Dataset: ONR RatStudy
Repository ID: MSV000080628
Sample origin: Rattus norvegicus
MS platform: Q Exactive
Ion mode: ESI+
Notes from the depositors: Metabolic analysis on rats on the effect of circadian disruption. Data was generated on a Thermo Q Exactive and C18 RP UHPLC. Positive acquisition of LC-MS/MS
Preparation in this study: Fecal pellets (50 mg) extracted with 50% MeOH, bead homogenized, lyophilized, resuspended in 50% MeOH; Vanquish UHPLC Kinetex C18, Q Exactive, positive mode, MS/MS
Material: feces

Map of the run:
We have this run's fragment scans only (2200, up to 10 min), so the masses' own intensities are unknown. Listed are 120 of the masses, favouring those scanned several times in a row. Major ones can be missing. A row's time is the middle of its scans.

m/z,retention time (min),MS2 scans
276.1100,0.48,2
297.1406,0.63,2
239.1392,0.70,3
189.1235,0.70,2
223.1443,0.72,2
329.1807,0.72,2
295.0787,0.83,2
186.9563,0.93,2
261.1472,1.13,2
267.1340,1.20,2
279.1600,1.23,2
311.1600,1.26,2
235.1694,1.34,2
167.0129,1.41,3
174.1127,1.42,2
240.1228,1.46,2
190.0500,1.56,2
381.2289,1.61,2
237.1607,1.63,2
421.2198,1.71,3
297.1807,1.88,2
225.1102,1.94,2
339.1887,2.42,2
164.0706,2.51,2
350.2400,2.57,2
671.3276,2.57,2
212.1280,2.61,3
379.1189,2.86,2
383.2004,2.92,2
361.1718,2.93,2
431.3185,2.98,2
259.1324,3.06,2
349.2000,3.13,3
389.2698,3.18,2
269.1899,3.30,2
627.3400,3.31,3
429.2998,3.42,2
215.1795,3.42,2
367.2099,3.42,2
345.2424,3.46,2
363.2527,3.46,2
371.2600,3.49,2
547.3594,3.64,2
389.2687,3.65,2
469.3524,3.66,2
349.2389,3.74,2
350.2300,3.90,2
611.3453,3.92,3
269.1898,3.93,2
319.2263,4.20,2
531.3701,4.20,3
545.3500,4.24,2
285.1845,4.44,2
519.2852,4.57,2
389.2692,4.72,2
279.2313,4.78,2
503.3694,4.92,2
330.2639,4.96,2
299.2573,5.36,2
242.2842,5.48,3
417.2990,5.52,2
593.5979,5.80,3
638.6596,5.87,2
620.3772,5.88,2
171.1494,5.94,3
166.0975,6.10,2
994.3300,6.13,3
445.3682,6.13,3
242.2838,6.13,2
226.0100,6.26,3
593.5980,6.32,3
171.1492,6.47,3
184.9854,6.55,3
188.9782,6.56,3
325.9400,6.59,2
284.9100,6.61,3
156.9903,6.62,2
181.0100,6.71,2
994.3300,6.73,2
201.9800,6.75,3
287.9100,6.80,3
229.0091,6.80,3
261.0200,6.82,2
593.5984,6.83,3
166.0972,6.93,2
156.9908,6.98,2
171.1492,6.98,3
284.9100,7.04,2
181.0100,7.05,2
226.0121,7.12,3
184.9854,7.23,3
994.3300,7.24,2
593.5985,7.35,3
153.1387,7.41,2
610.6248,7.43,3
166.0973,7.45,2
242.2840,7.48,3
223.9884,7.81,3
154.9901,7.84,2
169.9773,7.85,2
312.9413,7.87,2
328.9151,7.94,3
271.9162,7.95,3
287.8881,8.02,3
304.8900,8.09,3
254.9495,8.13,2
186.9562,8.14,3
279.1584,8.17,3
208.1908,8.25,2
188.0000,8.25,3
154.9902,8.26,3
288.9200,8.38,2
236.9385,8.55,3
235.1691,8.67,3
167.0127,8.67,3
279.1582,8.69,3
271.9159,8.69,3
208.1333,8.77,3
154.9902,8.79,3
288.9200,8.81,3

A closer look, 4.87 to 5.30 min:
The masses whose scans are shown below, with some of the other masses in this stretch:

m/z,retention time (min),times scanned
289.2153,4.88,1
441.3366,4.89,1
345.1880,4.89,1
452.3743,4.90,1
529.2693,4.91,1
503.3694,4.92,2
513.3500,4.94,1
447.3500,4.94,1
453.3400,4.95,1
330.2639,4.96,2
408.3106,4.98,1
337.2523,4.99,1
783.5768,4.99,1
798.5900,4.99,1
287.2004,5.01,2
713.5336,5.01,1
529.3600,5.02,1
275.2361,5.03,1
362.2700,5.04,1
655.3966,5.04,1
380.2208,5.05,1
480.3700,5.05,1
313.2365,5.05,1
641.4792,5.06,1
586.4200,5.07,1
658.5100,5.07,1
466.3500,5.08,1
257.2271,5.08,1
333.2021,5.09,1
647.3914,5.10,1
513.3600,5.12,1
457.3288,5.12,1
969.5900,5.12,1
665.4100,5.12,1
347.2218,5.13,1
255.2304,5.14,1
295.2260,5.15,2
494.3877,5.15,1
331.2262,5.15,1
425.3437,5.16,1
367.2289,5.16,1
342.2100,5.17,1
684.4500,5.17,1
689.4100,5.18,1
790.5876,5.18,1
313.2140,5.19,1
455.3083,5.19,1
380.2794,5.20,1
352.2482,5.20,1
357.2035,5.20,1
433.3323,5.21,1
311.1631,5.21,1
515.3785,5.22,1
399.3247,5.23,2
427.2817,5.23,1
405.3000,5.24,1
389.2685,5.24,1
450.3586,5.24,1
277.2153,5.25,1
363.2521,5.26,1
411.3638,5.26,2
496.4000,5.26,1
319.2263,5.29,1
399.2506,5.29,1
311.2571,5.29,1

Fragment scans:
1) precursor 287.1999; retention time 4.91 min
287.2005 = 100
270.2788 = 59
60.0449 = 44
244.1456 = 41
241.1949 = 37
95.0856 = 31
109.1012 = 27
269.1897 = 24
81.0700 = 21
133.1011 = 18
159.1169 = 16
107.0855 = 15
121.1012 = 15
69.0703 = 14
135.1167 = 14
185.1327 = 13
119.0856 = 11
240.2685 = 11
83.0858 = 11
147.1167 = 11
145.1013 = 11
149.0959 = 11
Ion formula probably C19H27O2+.
Peak assignments: 69.0703 = C5H9+; 81.0700 = C6H9+; 83.0858 = C6H11+; 95.0856 = C7H11+; 107.0855 = C8H11+; 109.1012 = C8H13+; 119.0856 = C9H11+; 121.1012 = C9H13+; 133.1011 = C10H13+; 135.1167 = C10H15+; 145.1013 = C11H13+; 147.1167 = C11H15+; 149.0959 = C10H13O+; 159.1169 = C12H15+; 185.1327 = C14H17+; 241.1949 = C18H25+ loss of CH2O2; 269.1897 = C19H25O+ loss of H2O; 287.2005 = precursor

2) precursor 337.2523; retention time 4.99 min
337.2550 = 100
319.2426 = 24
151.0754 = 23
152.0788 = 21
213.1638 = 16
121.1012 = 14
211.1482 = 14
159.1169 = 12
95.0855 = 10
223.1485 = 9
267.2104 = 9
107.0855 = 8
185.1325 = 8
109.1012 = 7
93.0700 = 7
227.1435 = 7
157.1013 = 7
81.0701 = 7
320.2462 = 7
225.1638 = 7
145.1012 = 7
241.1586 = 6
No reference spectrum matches. No confident formula. Losses from the precursor: H2O to 319.2426. Fragments with one fitting formula: 159.1169 C12H15+, 157.1013 C12H13+, 145.1012 C11H13+, 121.1012 C9H13+, 109.1012 C8H13+, 107.0855 C8H11+, 95.0855 C7H11+, 93.0700 C7H9+, 81.0701 C6H9+.

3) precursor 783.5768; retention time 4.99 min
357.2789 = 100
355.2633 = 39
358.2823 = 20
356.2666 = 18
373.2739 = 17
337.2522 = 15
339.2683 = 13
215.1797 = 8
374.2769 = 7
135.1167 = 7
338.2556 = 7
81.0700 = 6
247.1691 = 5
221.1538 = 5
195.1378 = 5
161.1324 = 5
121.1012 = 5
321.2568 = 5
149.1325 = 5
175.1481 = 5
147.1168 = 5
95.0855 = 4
[M+H]+ of C48H78O8; a weak lead is CC(CCC(=O)O)C1CCC2C3C(O)CC4CC(OC(=O)CCC(C)C5CCC6C7C(O)CC8CC(O)CCC8(C)C7CC(O)C56C)CCC4(C)C3CCC12C or something close to it.
Peak assignments: 81.0700 = C6H9+; 95.0855 = C7H11+; 121.1012 = C9H13+; 135.1167 = C10H15+; 147.1168 = C11H15+; 149.1325 = C11H17+; 161.1324 = C12H17+; 175.1481 = C13H19+; 195.1378 = C12H19O2+; 215.1797 = C16H23+; 221.1538 = C14H21O2+; 247.1691 = C16H23O2+; 321.2568 = C24H33+; 337.2522 = C24H33O+; 339.2683 = C24H35O+; 355.2633 = C24H35O2+; 357.2789 = C24H37O2+; 373.2739 = C24H37O3+
Chance of each structure for C48H78O8 [M+H]+: 0.38 CC(CCC(=O)O)C1CCC2C3C(O)CC4CC(OC(=O)CCC(C)C5CCC6C7C(O)CC8CC(O)CCC8(C)C7CC(O)C56C)CCC4(C)C3CCC12C; 0.10 CC(CCC(=O)OC1CCC2(C)C(C1)CC(O)C1C2CC(O)C2(C)C(C(C)CCC(=O)O)CCC12)C1CCC2C3CCC4CC(O)CCC4(C)C3CC(O)C12C; 0.07 CC(CCC(=O)OC1CCC2(C)C(C1)CC(O)C1C2CC(O)C2(C)C(C(C)CCC(=O)O)CCC12)C1CCC2C3C(O)CC4CC(O)CCC4(C)C3CCC12C; 0.45 other

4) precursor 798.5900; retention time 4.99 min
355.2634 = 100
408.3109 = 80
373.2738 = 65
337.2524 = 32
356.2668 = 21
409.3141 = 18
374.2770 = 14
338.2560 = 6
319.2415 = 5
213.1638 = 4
Ion formula probably C48H80NO8+. This ion alone may not settle the call.
Peak assignments: 319.2415 = C24H31+; 337.2524 = C24H33O+; 355.2634 = C24H35O2+; 373.2738 = C24H37O3+; 408.3109 = C24H42NO4+

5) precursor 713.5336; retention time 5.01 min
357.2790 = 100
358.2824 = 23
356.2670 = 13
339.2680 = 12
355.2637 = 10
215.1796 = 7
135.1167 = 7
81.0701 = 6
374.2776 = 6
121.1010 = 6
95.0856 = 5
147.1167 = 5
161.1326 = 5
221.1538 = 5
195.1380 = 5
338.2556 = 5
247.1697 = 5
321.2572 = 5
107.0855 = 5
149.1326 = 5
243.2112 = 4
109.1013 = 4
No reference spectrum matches. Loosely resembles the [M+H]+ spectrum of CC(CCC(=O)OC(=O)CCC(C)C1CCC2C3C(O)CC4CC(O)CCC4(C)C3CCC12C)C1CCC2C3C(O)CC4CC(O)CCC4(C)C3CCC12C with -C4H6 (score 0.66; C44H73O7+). No confident formula. Fragments with one fitting formula: 161.1326 C12H17+, 147.1167 C11H15+, 135.1167 C10H15+, 121.1010 C9H13+, 95.0856 C7H11+, 81.0701 C6H9+.

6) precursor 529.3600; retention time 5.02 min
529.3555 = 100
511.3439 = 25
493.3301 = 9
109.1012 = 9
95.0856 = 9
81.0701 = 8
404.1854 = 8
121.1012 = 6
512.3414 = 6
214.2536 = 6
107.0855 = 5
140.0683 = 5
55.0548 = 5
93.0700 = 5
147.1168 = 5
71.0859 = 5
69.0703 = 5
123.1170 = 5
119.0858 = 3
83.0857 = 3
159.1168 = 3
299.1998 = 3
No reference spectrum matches. No confident formula. Fragments with one fitting formula: 159.1168 C12H15+, 147.1168 C11H15+, 123.1170 C9H15+, 121.1012 C9H13+, 119.0858 C9H11+, 109.1012 C8H13+, 107.0855 C8H11+, 95.0856 C7H11+, 93.0700 C7H9+, 83.0857 C6H11+, 81.0701 C6H9+, 71.0859 C5H11+, 69.0703 C5H9+, 55.0548 C4H7+.

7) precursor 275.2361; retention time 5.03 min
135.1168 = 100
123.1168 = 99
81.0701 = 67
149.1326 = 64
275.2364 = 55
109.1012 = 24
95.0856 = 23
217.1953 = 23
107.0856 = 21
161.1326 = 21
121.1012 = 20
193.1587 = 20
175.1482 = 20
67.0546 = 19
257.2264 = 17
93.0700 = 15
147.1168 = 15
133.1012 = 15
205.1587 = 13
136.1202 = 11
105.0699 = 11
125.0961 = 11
The ion is C19H31O+.
Peak assignments: 67.0546 = C5H7+; 81.0701 = C6H9+; 93.0700 = C7H9+; 95.0856 = C7H11+; 105.0699 = C8H9+; 107.0856 = C8H11+; 109.1012 = C8H13+; 121.1012 = C9H13+; 123.1168 = C9H15+; 125.0961 = C8H13O+; 133.1012 = C10H13+; 135.1168 = C10H15+; 147.1168 = C11H15+; 149.1326 = C11H17+; 161.1326 = C12H17+; 175.1482 = C13H19+; 193.1587 = C13H21O+ loss of C6H10; 205.1587 = C14H21O+ loss of C5H10; 217.1953 = C16H25+ loss of C3H6O; 257.2264 = C19H29+ loss of H2O; 275.2364 = precursor

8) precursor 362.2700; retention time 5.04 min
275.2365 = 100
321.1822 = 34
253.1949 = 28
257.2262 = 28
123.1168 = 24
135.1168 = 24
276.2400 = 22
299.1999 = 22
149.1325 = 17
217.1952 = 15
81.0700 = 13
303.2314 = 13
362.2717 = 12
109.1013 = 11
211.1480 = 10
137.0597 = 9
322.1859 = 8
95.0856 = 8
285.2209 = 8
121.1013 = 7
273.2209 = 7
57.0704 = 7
Ion formula probably C22H36NO3+.
Peak assignments: 57.0704 = C4H9+; 81.0700 = C6H9+; 95.0856 = C7H11+; 109.1013 = C8H13+; 121.1013 = C9H13+; 123.1168 = C9H15+; 135.1168 = C10H15+; 137.0597 = C8H9O2+; 149.1325 = C11H17+; 217.1952 = C16H25+; 253.1949 = C19H25+; 257.2262 = C19H29+; 273.2209 = C19H29O+ loss of C3H7NO2; 275.2365 = C19H31O+ loss of C3H5NO2; 285.2209 = C20H29O+ loss of C2H7NO2; 299.1999 = C20H27O2+; 303.2314 = C20H31O2+ loss of C2H5NO; 362.2717 = precursor
Chance of each structure for C22H32O3 [M+NH4]+: 0.11 7beta-ethoxycallitirisic acid, CCOC1CC2C(C)(C(=O)O)CCCC2(C)c2ccc(C(C)C)cc21; 0.89 other

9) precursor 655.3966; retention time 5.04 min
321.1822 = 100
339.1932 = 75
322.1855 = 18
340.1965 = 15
Ion formula probably C40H56NaO6+.

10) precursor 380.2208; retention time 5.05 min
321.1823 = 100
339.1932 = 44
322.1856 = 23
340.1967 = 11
Ion formula probably C22H31NNaO3+. This ion alone may not settle the call.

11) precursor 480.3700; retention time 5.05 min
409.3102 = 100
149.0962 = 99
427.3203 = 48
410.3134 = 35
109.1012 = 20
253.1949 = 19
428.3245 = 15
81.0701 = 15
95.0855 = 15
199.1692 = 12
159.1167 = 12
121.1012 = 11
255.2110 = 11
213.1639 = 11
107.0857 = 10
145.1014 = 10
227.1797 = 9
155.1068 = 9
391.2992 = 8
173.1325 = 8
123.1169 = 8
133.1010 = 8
Ion C28H50NO5+, likely [M+NH4]+ of C28H46O5; structure open. A better scan would help confirm this.
Peak assignments: 81.0701 = C6H9+; 95.0855 = C7H11+; 107.0857 = C8H11+; 109.1012 = C8H13+; 121.1012 = C9H13+; 123.1169 = C9H15+; 133.1010 = C10H13+; 145.1014 = C11H13+; 149.0962 = C10H13O+; 155.1068 = C9H15O2+; 159.1167 = C12H15+; 173.1325 = C13H17+; 199.1692 = C12H23O2+; 213.1639 = C16H21+; 227.1797 = C17H23+; 253.1949 = C19H25+; 255.2110 = C19H27+; 391.2992 = C28H39O+; 409.3102 = C28H41O2+; 427.3203 = C28H43O3+ loss of 2 H2O + NH3

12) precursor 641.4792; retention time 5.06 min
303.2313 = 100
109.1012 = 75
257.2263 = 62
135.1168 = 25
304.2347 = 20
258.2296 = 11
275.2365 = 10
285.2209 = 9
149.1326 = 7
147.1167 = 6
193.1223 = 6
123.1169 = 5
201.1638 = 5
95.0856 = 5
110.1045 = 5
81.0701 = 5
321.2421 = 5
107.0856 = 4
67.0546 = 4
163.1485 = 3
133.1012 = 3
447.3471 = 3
Ion formula probably C40H65O6+.
Peak assignments: 81.0701 = C6H9+; 95.0856 = C7H11+; 107.0856 = C8H11+; 109.1012 = C8H13+; 123.1169 = C9H15+; 135.1168 = C10H15+; 147.1167 = C11H15+; 149.1326 = C11H17+; 193.1223 = C12H17O2+; 201.1638 = C15H21+; 257.2263 = C19H29+; 275.2365 = C19H31O+; 285.2209 = C20H29O+; 303.2313 = C20H31O2+; 321.2421 = C20H33O3+

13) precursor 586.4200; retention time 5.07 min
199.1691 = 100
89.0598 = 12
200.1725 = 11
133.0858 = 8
[M+NH4]+ of C28H56O11, probably CCCCCCCCCC(=O)OCCOCCOCCOCCOCCOCCOCCOCCOCCO. Likely class: Fatty Acyls.
Peak assignments: 89.0598 = C4H9O2+ (*CCOCCO); 133.0858 = C6H13O3+ (*CCOCCOCCO); 199.1691 = C12H23O2+ (*CCOC(=O)CCCCCCCCC)
Chance of each structure for C28H56O11 [M+NH4]+: 0.71 CCCCCCCCCC(=O)OCCOCCOCCOCCOCCOCCOCCOCCOCCO; 0.29 other

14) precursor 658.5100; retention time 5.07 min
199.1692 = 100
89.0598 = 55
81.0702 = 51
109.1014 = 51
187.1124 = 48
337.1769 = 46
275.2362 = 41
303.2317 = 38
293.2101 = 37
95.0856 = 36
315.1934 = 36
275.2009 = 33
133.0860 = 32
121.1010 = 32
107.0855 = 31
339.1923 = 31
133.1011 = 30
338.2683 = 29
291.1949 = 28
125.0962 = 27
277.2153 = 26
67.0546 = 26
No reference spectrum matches. No confident formula. Fragments with one fitting formula: 133.1011 C10H13+, 121.1010 C9H13+, 109.1014 C8H13+, 107.0855 C8H11+, 95.0856 C7H11+, 89.0598 C4H9O2+, 81.0702 C6H9+, 67.0546 C5H7+. Often a marker: 89.0598 (polyethylene glycol unit); isomers are possible.

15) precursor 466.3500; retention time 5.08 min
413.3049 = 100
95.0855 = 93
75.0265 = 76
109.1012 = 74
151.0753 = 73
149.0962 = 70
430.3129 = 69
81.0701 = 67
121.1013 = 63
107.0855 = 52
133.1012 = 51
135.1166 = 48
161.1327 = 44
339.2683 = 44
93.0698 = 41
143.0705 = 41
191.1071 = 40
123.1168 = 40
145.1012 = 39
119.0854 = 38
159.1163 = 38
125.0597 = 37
Ion C27H48NO5+, likely [M+NH4]+ of C27H44O5; structure open. A better scan would help confirm this.
Peak assignments: 81.0701 = C6H9+; 93.0698 = C7H9+; 95.0855 = C7H11+; 107.0855 = C8H11+; 109.1012 = C8H13+; 119.0854 = C9H11+; 121.1013 = C9H13+; 123.1168 = C9H15+; 125.0597 = C7H9O2+; 133.1012 = C10H13+; 135.1166 = C10H15+; 143.0705 = C7H11O3+; 145.1012 = C11H13+; 149.0962 = C10H13O+; 151.0753 = C9H11O2+; 159.1163 = C12H15+; 161.1327 = C12H17+; 191.1071 = C12H15O2+; 339.2683 = C24H35O+; 413.3049 = C27H41O3+ loss of 2 H2O + NH3

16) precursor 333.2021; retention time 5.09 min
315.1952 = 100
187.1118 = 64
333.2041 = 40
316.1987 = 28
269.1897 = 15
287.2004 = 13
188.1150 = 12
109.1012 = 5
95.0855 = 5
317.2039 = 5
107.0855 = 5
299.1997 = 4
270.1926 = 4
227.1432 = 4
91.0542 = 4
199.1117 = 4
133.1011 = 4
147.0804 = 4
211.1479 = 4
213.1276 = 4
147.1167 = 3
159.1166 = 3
Ion formula probably C18H30NaO4+. This ion alone may not settle the call.
Peak assignments: 91.0542 = C7H7+; 95.0855 = C7H11+; 107.0855 = C8H11+; 109.1012 = C8H13+; 227.1432 = C16H19O+; 269.1897 = C17H26NaO+ loss of CH2O2 + H2O; 287.2004 = C17H28NaO2+ loss of CH2O2; 315.1952 = C18H28NaO3+ loss of H2O; 333.2041 = precursor

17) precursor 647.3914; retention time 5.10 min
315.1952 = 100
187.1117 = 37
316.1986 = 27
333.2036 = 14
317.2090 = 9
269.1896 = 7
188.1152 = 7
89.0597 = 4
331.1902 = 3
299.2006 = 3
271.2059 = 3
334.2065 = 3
Ion formula probably C40H55O7+. This ion alone may not settle the call.
Peak assignments: 187.1117 = C13H15O+; 269.1896 = C19H25O+; 315.1952 = C20H27O3+; 317.2090 = C20H29O3+; 333.2036 = C20H29O4+

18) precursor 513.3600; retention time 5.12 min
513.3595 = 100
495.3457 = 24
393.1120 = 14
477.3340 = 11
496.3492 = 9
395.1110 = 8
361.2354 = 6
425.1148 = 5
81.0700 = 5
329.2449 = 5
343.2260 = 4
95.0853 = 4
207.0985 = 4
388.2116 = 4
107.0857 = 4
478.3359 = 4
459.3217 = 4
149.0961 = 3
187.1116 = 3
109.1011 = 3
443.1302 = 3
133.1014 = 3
Ion formula probably C32H49O5+. A better scan would help confirm this.
Peak assignments: 81.0700 = C6H9+; 95.0853 = C7H11+; 107.0857 = C8H11+; 109.1011 = C8H13+; 133.1014 = C10H13+; 149.0961 = C10H13O+; 187.1116 = C13H15O+; 329.2449 = C22H33O2+; 343.2260 = C22H31O3+; 361.2354 = C22H33O4+; 477.3340 = C32H45O3+ loss of 2 H2O; 495.3457 = C32H47O4+ loss of H2O; 513.3595 = precursor
Chance of each structure for C32H48O5 [M+H]+: 0.25 AKBA, CC(=O)OC1CCC2(C)C(CCC3(C)C2C(=O)C=C2C4C(C)C(C)CCC4(C)CCC23C)C1(C)C(=O)O; 0.75 other

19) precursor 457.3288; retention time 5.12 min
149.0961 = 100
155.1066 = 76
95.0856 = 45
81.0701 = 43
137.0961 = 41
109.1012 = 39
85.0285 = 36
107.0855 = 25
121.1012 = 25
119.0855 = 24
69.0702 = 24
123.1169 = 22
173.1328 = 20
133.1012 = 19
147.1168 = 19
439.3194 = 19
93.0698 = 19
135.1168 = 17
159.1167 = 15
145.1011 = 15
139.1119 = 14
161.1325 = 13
The ion is C29H45O4+. Likely class: Prenol lipids.
Peak assignments: 69.0702 = C5H9+; 81.0701 = C6H9+; 85.0285 = C4H5O2+; 93.0698 = C7H9+; 95.0856 = C7H11+; 107.0855 = C8H11+; 109.1012 = C8H13+; 119.0855 = C9H11+; 121.1012 = C9H13+; 123.1169 = C9H15+; 133.1012 = C10H13+; 135.1168 = C10H15+; 137.0961 = C9H13O+; 139.1119 = C9H15O+; 145.1011 = C11H13+; 147.1168 = C11H15+; 149.0961 = C10H13O+; 155.1066 = C9H15O2+; 159.1167 = C12H15+; 161.1325 = C12H17+; 173.1328 = C13H17+; 439.3194 = C29H43O3+ loss of H2O

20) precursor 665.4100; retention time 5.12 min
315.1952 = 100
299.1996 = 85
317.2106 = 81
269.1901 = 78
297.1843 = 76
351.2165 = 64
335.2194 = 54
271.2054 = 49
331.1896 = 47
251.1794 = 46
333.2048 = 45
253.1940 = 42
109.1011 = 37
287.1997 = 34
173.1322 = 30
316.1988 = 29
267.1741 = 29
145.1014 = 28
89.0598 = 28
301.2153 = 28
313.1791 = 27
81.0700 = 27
Ion formula probably C33H61O13+. This spectrum alone may not be enough to confirm it.
Peak assignments: 81.0700 = C6H9+; 89.0598 = C4H9O2+; 109.1011 = C8H13+; 145.1014 = C11H13+; 173.1322 = C13H17+; 251.1794 = C19H23+; 253.1940 = C19H25+; 267.1741 = C19H23O+; 269.1901 = C19H25O+; 271.2054 = C19H27O+; 287.1997 = C19H27O2+; 297.1843 = C20H25O2+; 299.1996 = C20H27O2+; 301.2153 = C20H29O2+; 313.1791 = C20H25O3+; 315.1952 = C20H27O3+; 317.2106 = C20H29O3+; 331.1896 = C20H27O4+; 333.2048 = C20H29O4+; 335.2194 = C20H31O4+; 351.2165 = C20H31O5+

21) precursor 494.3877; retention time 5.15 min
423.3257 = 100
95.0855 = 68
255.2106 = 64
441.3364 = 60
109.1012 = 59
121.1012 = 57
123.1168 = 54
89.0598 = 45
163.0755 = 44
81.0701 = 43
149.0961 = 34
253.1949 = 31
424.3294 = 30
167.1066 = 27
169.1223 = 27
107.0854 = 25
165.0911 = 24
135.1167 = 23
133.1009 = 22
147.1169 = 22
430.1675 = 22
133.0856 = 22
Ion formula probably C29H52NO5+. This ion alone may not settle the call.
Peak assignments: 81.0701 = C6H9+; 95.0855 = C7H11+; 107.0854 = C8H11+; 109.1012 = C8H13+; 121.1012 = C9H13+; 123.1168 = C9H15+; 133.1009 = C10H13+; 135.1167 = C10H15+; 147.1169 = C11H15+; 149.0961 = C10H13O+; 163.0755 = C10H11O2+; 165.0911 = C10H13O2+; 167.1066 = C10H15O2+; 169.1223 = C10H17O2+; 253.1949 = C19H25+; 255.2106 = C19H27+; 423.3257 = C29H43O2+; 441.3364 = C29H45O3+ loss of 2 H2O + NH3

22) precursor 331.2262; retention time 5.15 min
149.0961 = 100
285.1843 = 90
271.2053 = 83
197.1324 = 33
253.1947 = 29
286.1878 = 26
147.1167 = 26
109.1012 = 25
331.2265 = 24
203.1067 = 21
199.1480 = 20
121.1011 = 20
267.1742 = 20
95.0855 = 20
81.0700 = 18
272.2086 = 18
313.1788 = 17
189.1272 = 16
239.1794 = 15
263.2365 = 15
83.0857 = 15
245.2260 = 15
Ion C21H31O3+, likely [M+H]+ of C21H30O3; structure open. Likely class: Prenol lipids.
Peak assignments: 81.0700 = C6H9+; 83.0857 = C6H11+; 95.0855 = C7H11+; 109.1012 = C8H13+; 121.1011 = C9H13+; 147.1167 = C11H15+; 149.0961 = C10H13O+; 189.1272 = C13H17O+; 197.1324 = C15H17+; 199.1480 = C15H19+; 203.1067 = C13H15O2+; 239.1794 = C18H23+ loss of C3H8O3; 245.2260 = C18H29+ loss of C3H2O3; 253.1947 = C19H25+ loss of C2H6O3; 267.1742 = C19H23O+; 271.2053 = C19H27O+ loss of C2H4O2; 285.1843 = C19H25O2+ loss of C2H6O; 331.2265 = precursor

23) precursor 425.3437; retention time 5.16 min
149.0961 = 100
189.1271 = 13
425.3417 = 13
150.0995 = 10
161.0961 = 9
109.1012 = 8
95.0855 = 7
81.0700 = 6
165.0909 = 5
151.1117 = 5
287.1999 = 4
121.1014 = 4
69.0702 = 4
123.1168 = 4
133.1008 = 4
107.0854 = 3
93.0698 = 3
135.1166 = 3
[M+H]+ of C29H44O2; a weak lead is alpha-Tocotrienol, CC(C)=CCCC(C)=CCCC(C)=CCCC1(C)CCc2c(C)c(O)c(C)c(C)c2O1 or something close to it. Likely class: Prenol lipids.
Peak assignments: 81.0700 = C6H9+; 95.0855 = C7H11+; 109.1012 = C8H13+; 149.0961 = C10H13O+; 151.1117 = C10H15O+; 161.0961 = C11H13O+; 165.0909 = C10H13O2+; 189.1271 = C13H17O+; 287.1999 = C19H27O2+; 425.3417 = precursor
Chance of each structure for C29H44O2 [M+H]+: 0.31 alpha-Tocotrienol, CC(C)=CCCC(C)=CCCC(C)=CCCC1(C)CCc2c(C)c(O)c(C)c(C)c2O1; 0.06 CC(=CCCC(C)=CCCC(C)=CCCC1(C)CCc2c(C)cc(C)c(C)c2O1)CO (in silico); 0.03 CC(C)C1=C2C3CCC4C(C)(CCC5C(C)(C)CCCC54C)C3CCC2(C=O)CC1=O; 0.60 other

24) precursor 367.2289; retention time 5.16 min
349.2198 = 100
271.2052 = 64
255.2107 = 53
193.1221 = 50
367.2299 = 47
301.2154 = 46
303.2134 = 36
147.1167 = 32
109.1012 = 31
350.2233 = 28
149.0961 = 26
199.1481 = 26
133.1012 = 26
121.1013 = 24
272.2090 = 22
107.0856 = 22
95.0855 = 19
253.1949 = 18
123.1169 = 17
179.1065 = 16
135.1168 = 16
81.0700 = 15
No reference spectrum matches. Ranked ion formulas (unconfirmed): C21H35O3S+ 0.36. Losses from the precursor: H2O to 349.2198, CH2O2 + H2O to 303.2134. Fragments with one fitting formula: 147.1167 C11H15+, 135.1168 C10H15+, 133.1012 C10H13+, 123.1169 C9H15+, 121.1013 C9H13+, 109.1012 C8H13+, 107.0856 C8H11+, 95.0855 C7H11+, 81.0700 C6H9+.

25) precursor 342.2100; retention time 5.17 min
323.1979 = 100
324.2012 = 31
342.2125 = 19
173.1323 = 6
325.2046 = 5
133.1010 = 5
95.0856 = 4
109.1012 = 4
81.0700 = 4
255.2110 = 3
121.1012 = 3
Ion formula probably C20H30NaO3+. The selected precursor is its M+1 isotope peak.

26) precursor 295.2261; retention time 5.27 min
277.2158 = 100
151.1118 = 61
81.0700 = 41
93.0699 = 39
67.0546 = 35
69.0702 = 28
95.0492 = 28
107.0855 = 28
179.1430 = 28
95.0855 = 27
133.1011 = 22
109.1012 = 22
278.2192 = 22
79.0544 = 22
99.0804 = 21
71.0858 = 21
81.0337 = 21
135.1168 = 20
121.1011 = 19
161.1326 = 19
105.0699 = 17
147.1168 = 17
Ion C18H31O3+, likely [M+H]+ of C18H30O3; structure open. Likely class: Fatty Acyls.
Peak assignments: 67.0546 = C5H7+; 69.0702 = C5H9+; 71.0858 = C5H11+; 79.0544 = C6H7+; 81.0337 = C5H5O+; 81.0700 = C6H9+; 93.0699 = C7H9+; 95.0492 = C6H7O+; 95.0855 = C7H11+; 99.0804 = C6H11O+; 105.0699 = C8H9+; 107.0855 = C8H11+; 109.1012 = C8H13+; 121.1011 = C9H13+; 133.1011 = C10H13+; 135.1168 = C10H15+; 147.1168 = C11H15+; 151.1118 = C10H15O+; 161.1326 = C12H17+; 179.1430 = C12H19O+; 277.2158 = C18H29O2+ loss of H2O

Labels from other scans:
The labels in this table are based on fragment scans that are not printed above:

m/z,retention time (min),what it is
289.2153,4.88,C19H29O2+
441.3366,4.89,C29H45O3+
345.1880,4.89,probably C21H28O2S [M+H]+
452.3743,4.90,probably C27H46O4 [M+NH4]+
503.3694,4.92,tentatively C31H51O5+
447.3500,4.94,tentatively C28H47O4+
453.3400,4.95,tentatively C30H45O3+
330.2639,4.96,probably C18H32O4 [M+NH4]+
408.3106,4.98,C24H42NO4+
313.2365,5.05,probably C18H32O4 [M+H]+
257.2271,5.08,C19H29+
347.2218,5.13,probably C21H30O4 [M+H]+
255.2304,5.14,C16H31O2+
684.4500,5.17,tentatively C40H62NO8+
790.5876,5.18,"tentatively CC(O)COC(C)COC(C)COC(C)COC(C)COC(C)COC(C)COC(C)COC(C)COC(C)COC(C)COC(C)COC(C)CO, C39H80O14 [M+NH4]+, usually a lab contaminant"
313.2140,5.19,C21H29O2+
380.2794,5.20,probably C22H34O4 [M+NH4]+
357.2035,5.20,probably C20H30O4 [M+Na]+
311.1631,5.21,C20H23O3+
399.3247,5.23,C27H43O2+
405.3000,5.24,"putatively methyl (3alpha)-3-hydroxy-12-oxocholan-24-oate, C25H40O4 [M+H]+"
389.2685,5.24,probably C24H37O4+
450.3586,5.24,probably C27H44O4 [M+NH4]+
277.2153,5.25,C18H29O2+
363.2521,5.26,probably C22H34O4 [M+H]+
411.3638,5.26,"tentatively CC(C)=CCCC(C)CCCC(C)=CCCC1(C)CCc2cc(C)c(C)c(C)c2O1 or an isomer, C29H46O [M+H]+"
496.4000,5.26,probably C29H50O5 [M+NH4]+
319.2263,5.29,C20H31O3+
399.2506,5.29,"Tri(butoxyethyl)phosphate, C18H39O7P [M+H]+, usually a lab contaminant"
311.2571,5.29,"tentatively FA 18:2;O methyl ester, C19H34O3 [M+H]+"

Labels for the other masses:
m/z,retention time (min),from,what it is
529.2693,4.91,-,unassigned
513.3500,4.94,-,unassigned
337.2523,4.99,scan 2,unassigned
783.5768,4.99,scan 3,"tentatively CC(CCC(=O)O)C1CCC2C3C(O)CC4CC(OC(=O)CCC(C)C5CCC6C7C(O)CC8CC(O)CCC8(C)C7CC(O)C56C)CCC4(C)C3CCC12C or an isomer, C48H78O8 [M+H]+"
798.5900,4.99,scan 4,tentatively C48H80NO8+
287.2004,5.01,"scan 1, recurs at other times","tentatively C19H27O2+ (perhaps background, or a peak's tail)"
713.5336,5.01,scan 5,unassigned
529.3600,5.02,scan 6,unassigned
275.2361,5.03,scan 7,C19H31O+
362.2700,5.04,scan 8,tentatively C22H36NO3+
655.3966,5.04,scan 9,tentatively C40H56NaO6+
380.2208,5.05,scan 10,tentatively C22H31NNaO3+
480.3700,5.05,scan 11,probably C28H46O5 [M+NH4]+
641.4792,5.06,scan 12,tentatively C40H65O6+
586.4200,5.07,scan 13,"likely CCCCCCCCCC(=O)OCCOCCOCCOCCOCCOCCOCCOCCOCCO, C28H56O11 [M+NH4]+, usually a lab contaminant"
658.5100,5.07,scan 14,unassigned
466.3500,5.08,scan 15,probably C27H44O5 [M+NH4]+
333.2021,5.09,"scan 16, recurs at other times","tentatively C18H30NaO4+ (perhaps background, or a peak's tail)"
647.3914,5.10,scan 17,tentatively C40H55O7+
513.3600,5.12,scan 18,tentatively C32H49O5+
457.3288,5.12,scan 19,C29H45O4+
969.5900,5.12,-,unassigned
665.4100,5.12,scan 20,tentatively C33H61O13+
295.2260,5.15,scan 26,probably C18H30O3 [M+H]+
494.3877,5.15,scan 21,tentatively C29H52NO5+
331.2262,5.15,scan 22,probably C21H30O3 [M+H]+
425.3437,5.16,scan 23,"tentatively alpha-Tocotrienol or an isomer, C29H44O2 [M+H]+"
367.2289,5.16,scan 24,unassigned
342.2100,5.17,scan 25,perhaps an isotope peak of C20H30NaO3+
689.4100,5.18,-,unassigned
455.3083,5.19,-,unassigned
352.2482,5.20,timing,probably [M+NH4]+ of the molecule that gives 357.2035 (C20H30O4)
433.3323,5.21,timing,probably [M+H]+ of the molecule that gives 450.3586 (C27H44O4)
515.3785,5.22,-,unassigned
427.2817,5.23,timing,probably [M+Na]+ of the molecule that gives 405.3000 (C25H40O4)

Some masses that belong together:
- At 5.20 min, 2 masses probably come from one molecule, C20H30O4: 357.2035 [M+Na]+ and 352.2482 [M+NH4]+.
- At 5.24 min, 2 masses probably come from one molecule, putatively methyl (3alpha)-3-hydroxy-12-oxocholan-24-oate (C25H40O4): 405.3000 [M+H]+ and 427.2817 [M+Na]+.
- At 5.24 min, 2 masses probably come from one molecule, C27H44O4: 450.3586 [M+NH4]+ and 433.3323 [M+H]+.